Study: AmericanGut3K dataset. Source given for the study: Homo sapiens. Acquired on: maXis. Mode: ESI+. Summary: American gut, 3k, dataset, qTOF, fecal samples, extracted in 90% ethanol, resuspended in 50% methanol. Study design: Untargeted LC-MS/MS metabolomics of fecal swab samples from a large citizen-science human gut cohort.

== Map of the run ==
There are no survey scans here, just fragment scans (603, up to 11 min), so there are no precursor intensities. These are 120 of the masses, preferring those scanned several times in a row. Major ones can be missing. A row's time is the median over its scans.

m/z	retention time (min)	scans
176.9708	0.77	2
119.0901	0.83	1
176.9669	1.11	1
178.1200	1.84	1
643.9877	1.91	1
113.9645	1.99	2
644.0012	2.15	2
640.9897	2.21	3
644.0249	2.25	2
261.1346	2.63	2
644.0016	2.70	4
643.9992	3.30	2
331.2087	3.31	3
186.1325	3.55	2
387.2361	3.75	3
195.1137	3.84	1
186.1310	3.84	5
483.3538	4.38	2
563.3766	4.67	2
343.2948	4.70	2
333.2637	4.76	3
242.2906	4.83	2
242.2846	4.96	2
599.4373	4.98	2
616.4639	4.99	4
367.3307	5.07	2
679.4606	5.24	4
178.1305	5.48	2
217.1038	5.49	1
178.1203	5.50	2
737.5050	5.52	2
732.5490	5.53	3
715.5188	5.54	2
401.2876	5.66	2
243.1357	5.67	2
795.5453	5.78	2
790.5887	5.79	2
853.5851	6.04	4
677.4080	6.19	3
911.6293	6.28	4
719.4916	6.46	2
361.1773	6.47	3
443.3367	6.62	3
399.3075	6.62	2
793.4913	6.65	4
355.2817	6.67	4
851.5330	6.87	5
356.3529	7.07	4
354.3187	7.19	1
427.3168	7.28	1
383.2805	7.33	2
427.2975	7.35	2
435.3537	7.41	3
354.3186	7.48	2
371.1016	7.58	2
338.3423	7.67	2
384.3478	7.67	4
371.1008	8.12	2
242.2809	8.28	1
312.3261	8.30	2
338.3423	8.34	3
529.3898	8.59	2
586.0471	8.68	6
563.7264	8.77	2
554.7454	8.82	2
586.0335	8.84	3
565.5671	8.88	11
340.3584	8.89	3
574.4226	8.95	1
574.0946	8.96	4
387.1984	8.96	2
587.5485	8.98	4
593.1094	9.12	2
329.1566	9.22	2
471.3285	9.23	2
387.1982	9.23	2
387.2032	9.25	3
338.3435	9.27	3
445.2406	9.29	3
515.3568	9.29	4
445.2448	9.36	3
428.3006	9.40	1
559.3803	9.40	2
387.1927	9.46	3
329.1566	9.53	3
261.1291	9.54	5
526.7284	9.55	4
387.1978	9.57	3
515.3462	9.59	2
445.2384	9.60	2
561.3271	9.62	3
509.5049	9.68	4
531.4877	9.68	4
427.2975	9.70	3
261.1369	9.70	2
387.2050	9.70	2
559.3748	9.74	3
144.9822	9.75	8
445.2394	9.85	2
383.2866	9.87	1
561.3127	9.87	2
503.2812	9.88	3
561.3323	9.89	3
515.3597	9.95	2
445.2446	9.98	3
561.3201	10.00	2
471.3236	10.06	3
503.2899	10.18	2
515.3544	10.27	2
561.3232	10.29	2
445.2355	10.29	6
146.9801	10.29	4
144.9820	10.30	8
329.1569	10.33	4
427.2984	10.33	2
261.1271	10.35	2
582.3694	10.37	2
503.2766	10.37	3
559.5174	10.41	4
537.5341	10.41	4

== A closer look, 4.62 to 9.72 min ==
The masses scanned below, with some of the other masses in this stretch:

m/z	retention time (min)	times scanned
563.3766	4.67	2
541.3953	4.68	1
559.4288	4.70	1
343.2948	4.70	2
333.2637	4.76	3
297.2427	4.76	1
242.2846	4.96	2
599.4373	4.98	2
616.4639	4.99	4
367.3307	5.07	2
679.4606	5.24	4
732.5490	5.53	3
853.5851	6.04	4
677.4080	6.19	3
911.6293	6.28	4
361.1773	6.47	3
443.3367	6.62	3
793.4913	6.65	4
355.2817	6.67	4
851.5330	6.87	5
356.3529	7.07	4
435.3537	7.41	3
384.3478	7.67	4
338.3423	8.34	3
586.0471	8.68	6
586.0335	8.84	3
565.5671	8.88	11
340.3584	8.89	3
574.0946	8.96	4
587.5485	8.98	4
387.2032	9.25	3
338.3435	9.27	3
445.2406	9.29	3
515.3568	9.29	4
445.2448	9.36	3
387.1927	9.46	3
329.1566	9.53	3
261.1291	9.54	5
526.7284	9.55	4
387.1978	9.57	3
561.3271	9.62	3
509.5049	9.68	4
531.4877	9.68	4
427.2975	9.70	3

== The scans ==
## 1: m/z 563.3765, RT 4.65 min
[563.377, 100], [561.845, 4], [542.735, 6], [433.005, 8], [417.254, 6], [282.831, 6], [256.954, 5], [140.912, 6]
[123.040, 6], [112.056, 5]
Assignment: Best ion formula, uncertain: C27H56NaO10+. This ion alone may not settle the call.

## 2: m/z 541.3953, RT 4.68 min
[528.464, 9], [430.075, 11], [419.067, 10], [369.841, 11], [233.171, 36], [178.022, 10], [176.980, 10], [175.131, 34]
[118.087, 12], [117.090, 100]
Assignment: [M+H]+ of C27H56O10, probably PPG (9), CC(O)COC(C)COC(C)COC(C)COC(C)COC(C)COC(C)COC(C)COC(C)CO. Much of the strong signal is not assigned to this ion.

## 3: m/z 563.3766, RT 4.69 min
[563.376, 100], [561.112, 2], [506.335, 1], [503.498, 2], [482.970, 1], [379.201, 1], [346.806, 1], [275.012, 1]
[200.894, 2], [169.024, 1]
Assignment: Appears at about the same time as scan 2, and together they fit one molecule, C27H56O10, as [M+H]+ there and [M+Na]+ here. That would make the ion C27H56NaO10+.

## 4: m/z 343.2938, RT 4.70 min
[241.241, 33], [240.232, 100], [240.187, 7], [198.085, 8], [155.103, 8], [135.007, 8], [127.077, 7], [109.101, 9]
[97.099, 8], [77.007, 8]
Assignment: Best ion formula, uncertain: C19H39N2O3+.

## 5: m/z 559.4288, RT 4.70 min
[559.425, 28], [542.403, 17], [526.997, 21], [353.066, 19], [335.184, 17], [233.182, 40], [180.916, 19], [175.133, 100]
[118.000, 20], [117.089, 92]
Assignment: Neutral losses: NH3 to 542.403. Formula: undetermined. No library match.

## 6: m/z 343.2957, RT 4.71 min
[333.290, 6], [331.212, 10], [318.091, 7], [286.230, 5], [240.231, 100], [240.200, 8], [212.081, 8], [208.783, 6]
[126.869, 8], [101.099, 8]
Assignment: Composition C19H39N2O3+; not identified further.

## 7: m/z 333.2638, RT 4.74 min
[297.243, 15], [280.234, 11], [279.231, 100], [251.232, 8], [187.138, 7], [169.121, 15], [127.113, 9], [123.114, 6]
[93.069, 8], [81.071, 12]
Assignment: Neutral losses: 2 H2O to 297.243, 3 H2O to 279.231. Likely formula C18H36O5 ([M+H]+, ion C18H37O5+). This scan alone may not settle the call.

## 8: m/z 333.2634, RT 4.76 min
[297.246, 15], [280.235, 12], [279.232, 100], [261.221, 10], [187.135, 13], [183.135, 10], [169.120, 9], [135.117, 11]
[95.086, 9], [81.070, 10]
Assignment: Peaks explained: 279.232 C18H31O2+, 135.117 C10H15+. Likely formula C18H36O5 ([M+H]+, ion C18H37O5+). Class: Fatty Acyls.
Ranked candidates for C18H36O5 [M+H]+: 10,11,12-trihydroxyoctadecanoic acid, CCCCCCC(O)C(O)C(O)CCCCCCCCC(=O)O 0.09; 9,11,12-trihydroxyoctadecanoic acid, CCCCCCC(O)C(O)CC(O)CCCCCCCC(=O)O 0.04; 9,10,12-trihydroxyoctadecanoic acid, CCCCCCC(O)CC(O)C(O)CCCCCCCC(=O)O 0.04; Isophloionolic acid, O=C(O)CCCCCCCC(O)C(O)CCCCCCCCO 0.03; not listed 0.80

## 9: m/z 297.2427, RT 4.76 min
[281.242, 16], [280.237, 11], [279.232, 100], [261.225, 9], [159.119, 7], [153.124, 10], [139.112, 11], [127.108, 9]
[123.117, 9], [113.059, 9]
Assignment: Comes out with scan 7, and the two masses fit one molecule, C18H36O5, as [M+H]+ there and [M+H-2H2O]+ here. The ion is then C18H33O3+.

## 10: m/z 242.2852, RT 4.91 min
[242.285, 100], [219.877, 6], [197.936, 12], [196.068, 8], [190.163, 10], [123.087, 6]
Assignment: Best ion formula, uncertain: C16H36N+. This scan alone may not settle the call.

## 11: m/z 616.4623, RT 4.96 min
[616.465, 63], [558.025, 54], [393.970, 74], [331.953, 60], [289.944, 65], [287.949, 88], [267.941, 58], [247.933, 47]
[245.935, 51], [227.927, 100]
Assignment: Best ion formula, uncertain: C30H66NO11+. This scan alone may not settle the call. Much of the strong signal is not assigned to this ion.

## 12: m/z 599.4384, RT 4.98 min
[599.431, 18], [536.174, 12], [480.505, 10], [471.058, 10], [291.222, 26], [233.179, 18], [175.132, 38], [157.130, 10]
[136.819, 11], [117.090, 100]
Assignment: [M+H]+ of C30H62O11; best candidate, uncertain: PPG (10), CC(O)COC(C)COC(C)COC(C)COC(C)COC(C)COC(C)COC(C)COC(C)COC(C)CO. Class: Organooxygen compounds.
Ranked candidates for C30H62O11 [M+H]+: PPG (10), CC(O)COC(C)COC(C)COC(C)COC(C)COC(C)COC(C)COC(C)COC(C)COC(C)CO 0.54; CC(O)COC(C)COC(C)COC(C)COC(C)COCC(C)OCC(C)OCC(C)OCC(C)OCC(C)O 0.17; not listed 0.29

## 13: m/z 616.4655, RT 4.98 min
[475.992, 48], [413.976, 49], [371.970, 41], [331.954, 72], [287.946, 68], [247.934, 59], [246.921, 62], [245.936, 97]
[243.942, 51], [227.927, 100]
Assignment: Elutes with scan 12, and the two masses fit one molecule, C30H62O11, as [M+H]+ there and [M+NH4]+ here. The ion is then C30H66NO11+.

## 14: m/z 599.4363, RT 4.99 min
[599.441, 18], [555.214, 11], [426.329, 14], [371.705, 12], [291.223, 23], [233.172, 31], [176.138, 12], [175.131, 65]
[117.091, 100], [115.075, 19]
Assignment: Best ion formula, uncertain: C30H63O11+. This scan alone may not settle the call.

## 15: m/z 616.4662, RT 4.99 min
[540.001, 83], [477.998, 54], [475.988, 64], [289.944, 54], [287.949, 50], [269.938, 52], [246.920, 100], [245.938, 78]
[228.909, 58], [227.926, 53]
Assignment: Comes out with scan 12, and the two masses fit one molecule, C30H62O11, as [M+H]+ there and [M+NH4]+ here. The ion is then C30H66NO11+.

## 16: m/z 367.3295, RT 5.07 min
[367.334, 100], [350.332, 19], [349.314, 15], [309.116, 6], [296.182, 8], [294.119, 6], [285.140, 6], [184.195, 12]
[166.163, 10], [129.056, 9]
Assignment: Best ion formula, uncertain: C22H43N2O2+. This scan alone may not settle the call.

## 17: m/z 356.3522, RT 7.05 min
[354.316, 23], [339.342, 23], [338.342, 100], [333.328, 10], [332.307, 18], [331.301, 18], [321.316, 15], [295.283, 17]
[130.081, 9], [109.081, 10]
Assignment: Composition C22H46NO2+; not identified further.

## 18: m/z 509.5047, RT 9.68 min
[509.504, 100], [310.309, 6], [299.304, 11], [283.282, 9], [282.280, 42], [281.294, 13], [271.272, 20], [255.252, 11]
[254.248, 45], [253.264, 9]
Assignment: Likely formula C32H64N2O2 ([M+H]+, ion C32H65N2O2+).
Ranked candidates for C32H64N2O2 [M+H]+: N-[2-(tetradecanoylamino)ethyl]hexadecanamide, CCCCCCCCCCCCCCCC(=O)NCCNC(=O)CCCCCCCCCCCCC 0.50; not listed 0.50

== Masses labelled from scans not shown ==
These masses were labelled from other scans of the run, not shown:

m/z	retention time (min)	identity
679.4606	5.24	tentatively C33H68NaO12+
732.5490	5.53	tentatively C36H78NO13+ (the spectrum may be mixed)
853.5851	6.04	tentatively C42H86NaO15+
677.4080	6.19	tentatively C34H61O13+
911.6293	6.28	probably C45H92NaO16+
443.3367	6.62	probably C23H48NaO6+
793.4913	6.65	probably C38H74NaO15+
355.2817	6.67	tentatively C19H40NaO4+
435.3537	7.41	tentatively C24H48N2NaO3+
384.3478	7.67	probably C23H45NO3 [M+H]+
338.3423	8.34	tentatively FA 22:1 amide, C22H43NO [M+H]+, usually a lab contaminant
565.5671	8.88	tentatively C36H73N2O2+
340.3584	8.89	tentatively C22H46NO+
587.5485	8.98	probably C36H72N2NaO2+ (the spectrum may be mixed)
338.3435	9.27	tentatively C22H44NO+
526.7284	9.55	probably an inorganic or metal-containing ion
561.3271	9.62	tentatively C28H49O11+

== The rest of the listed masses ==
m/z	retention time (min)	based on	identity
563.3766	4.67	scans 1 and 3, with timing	probably [M+Na]+ of the molecule that gives 541.3953 (likely PPG (9)), usually a lab contaminant
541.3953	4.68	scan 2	likely PPG (9), C27H56O10 [M+H]+ (the spectrum may be mixed), usually a lab contaminant
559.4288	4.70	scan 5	unlabelled
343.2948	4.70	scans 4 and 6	tentatively C19H39N2O3+
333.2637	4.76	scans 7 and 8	probably C18H36O5 [M+H]+
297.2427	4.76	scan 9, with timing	probably [M+H-2H2O]+ of the molecule that gives 333.2637 (C18H36O5)
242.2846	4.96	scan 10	tentatively C16H36N+
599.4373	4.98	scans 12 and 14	tentatively PPG (10), C30H62O11 [M+H]+, usually a lab contaminant
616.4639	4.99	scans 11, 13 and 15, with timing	probably [M+NH4]+ of the molecule that gives 599.4373 (tentatively PPG (10)), usually a lab contaminant
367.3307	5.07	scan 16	tentatively C22H43N2O2+
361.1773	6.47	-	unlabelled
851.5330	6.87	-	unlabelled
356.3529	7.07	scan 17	C22H46NO2+
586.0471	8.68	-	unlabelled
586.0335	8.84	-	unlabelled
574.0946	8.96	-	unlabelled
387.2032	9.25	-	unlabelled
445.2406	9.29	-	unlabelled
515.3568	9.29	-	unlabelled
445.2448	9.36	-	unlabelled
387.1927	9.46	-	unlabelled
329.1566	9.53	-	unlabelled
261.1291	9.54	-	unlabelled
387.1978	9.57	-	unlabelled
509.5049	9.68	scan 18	probably C32H64N2O2 [M+H]+
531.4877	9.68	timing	probably [M+Na]+ of the molecule that gives 509.5049 (C32H64N2O2)
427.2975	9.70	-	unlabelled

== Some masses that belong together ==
- At 4.68 min, 2 masses probably come from one molecule, likely PPG (9) (C27H56O10), usually a lab contaminant: 541.3953 [M+H]+ and 563.3766 [M+Na]+.
- At 4.76 min, 2 masses probably come from one molecule, C18H36O5: 333.2637 [M+H]+ and 297.2427 [M+H-2H2O]+.
- At 4.98 min, 2 masses probably come from one molecule, tentatively PPG (10) (C30H62O11), usually a lab contaminant: 599.4373 [M+H]+ and 616.4639 [M+NH4]+.
- At 9.68 min, 2 masses probably come from one molecule, C32H64N2O2: 509.5049 [M+H]+ and 531.4877 [M+Na]+.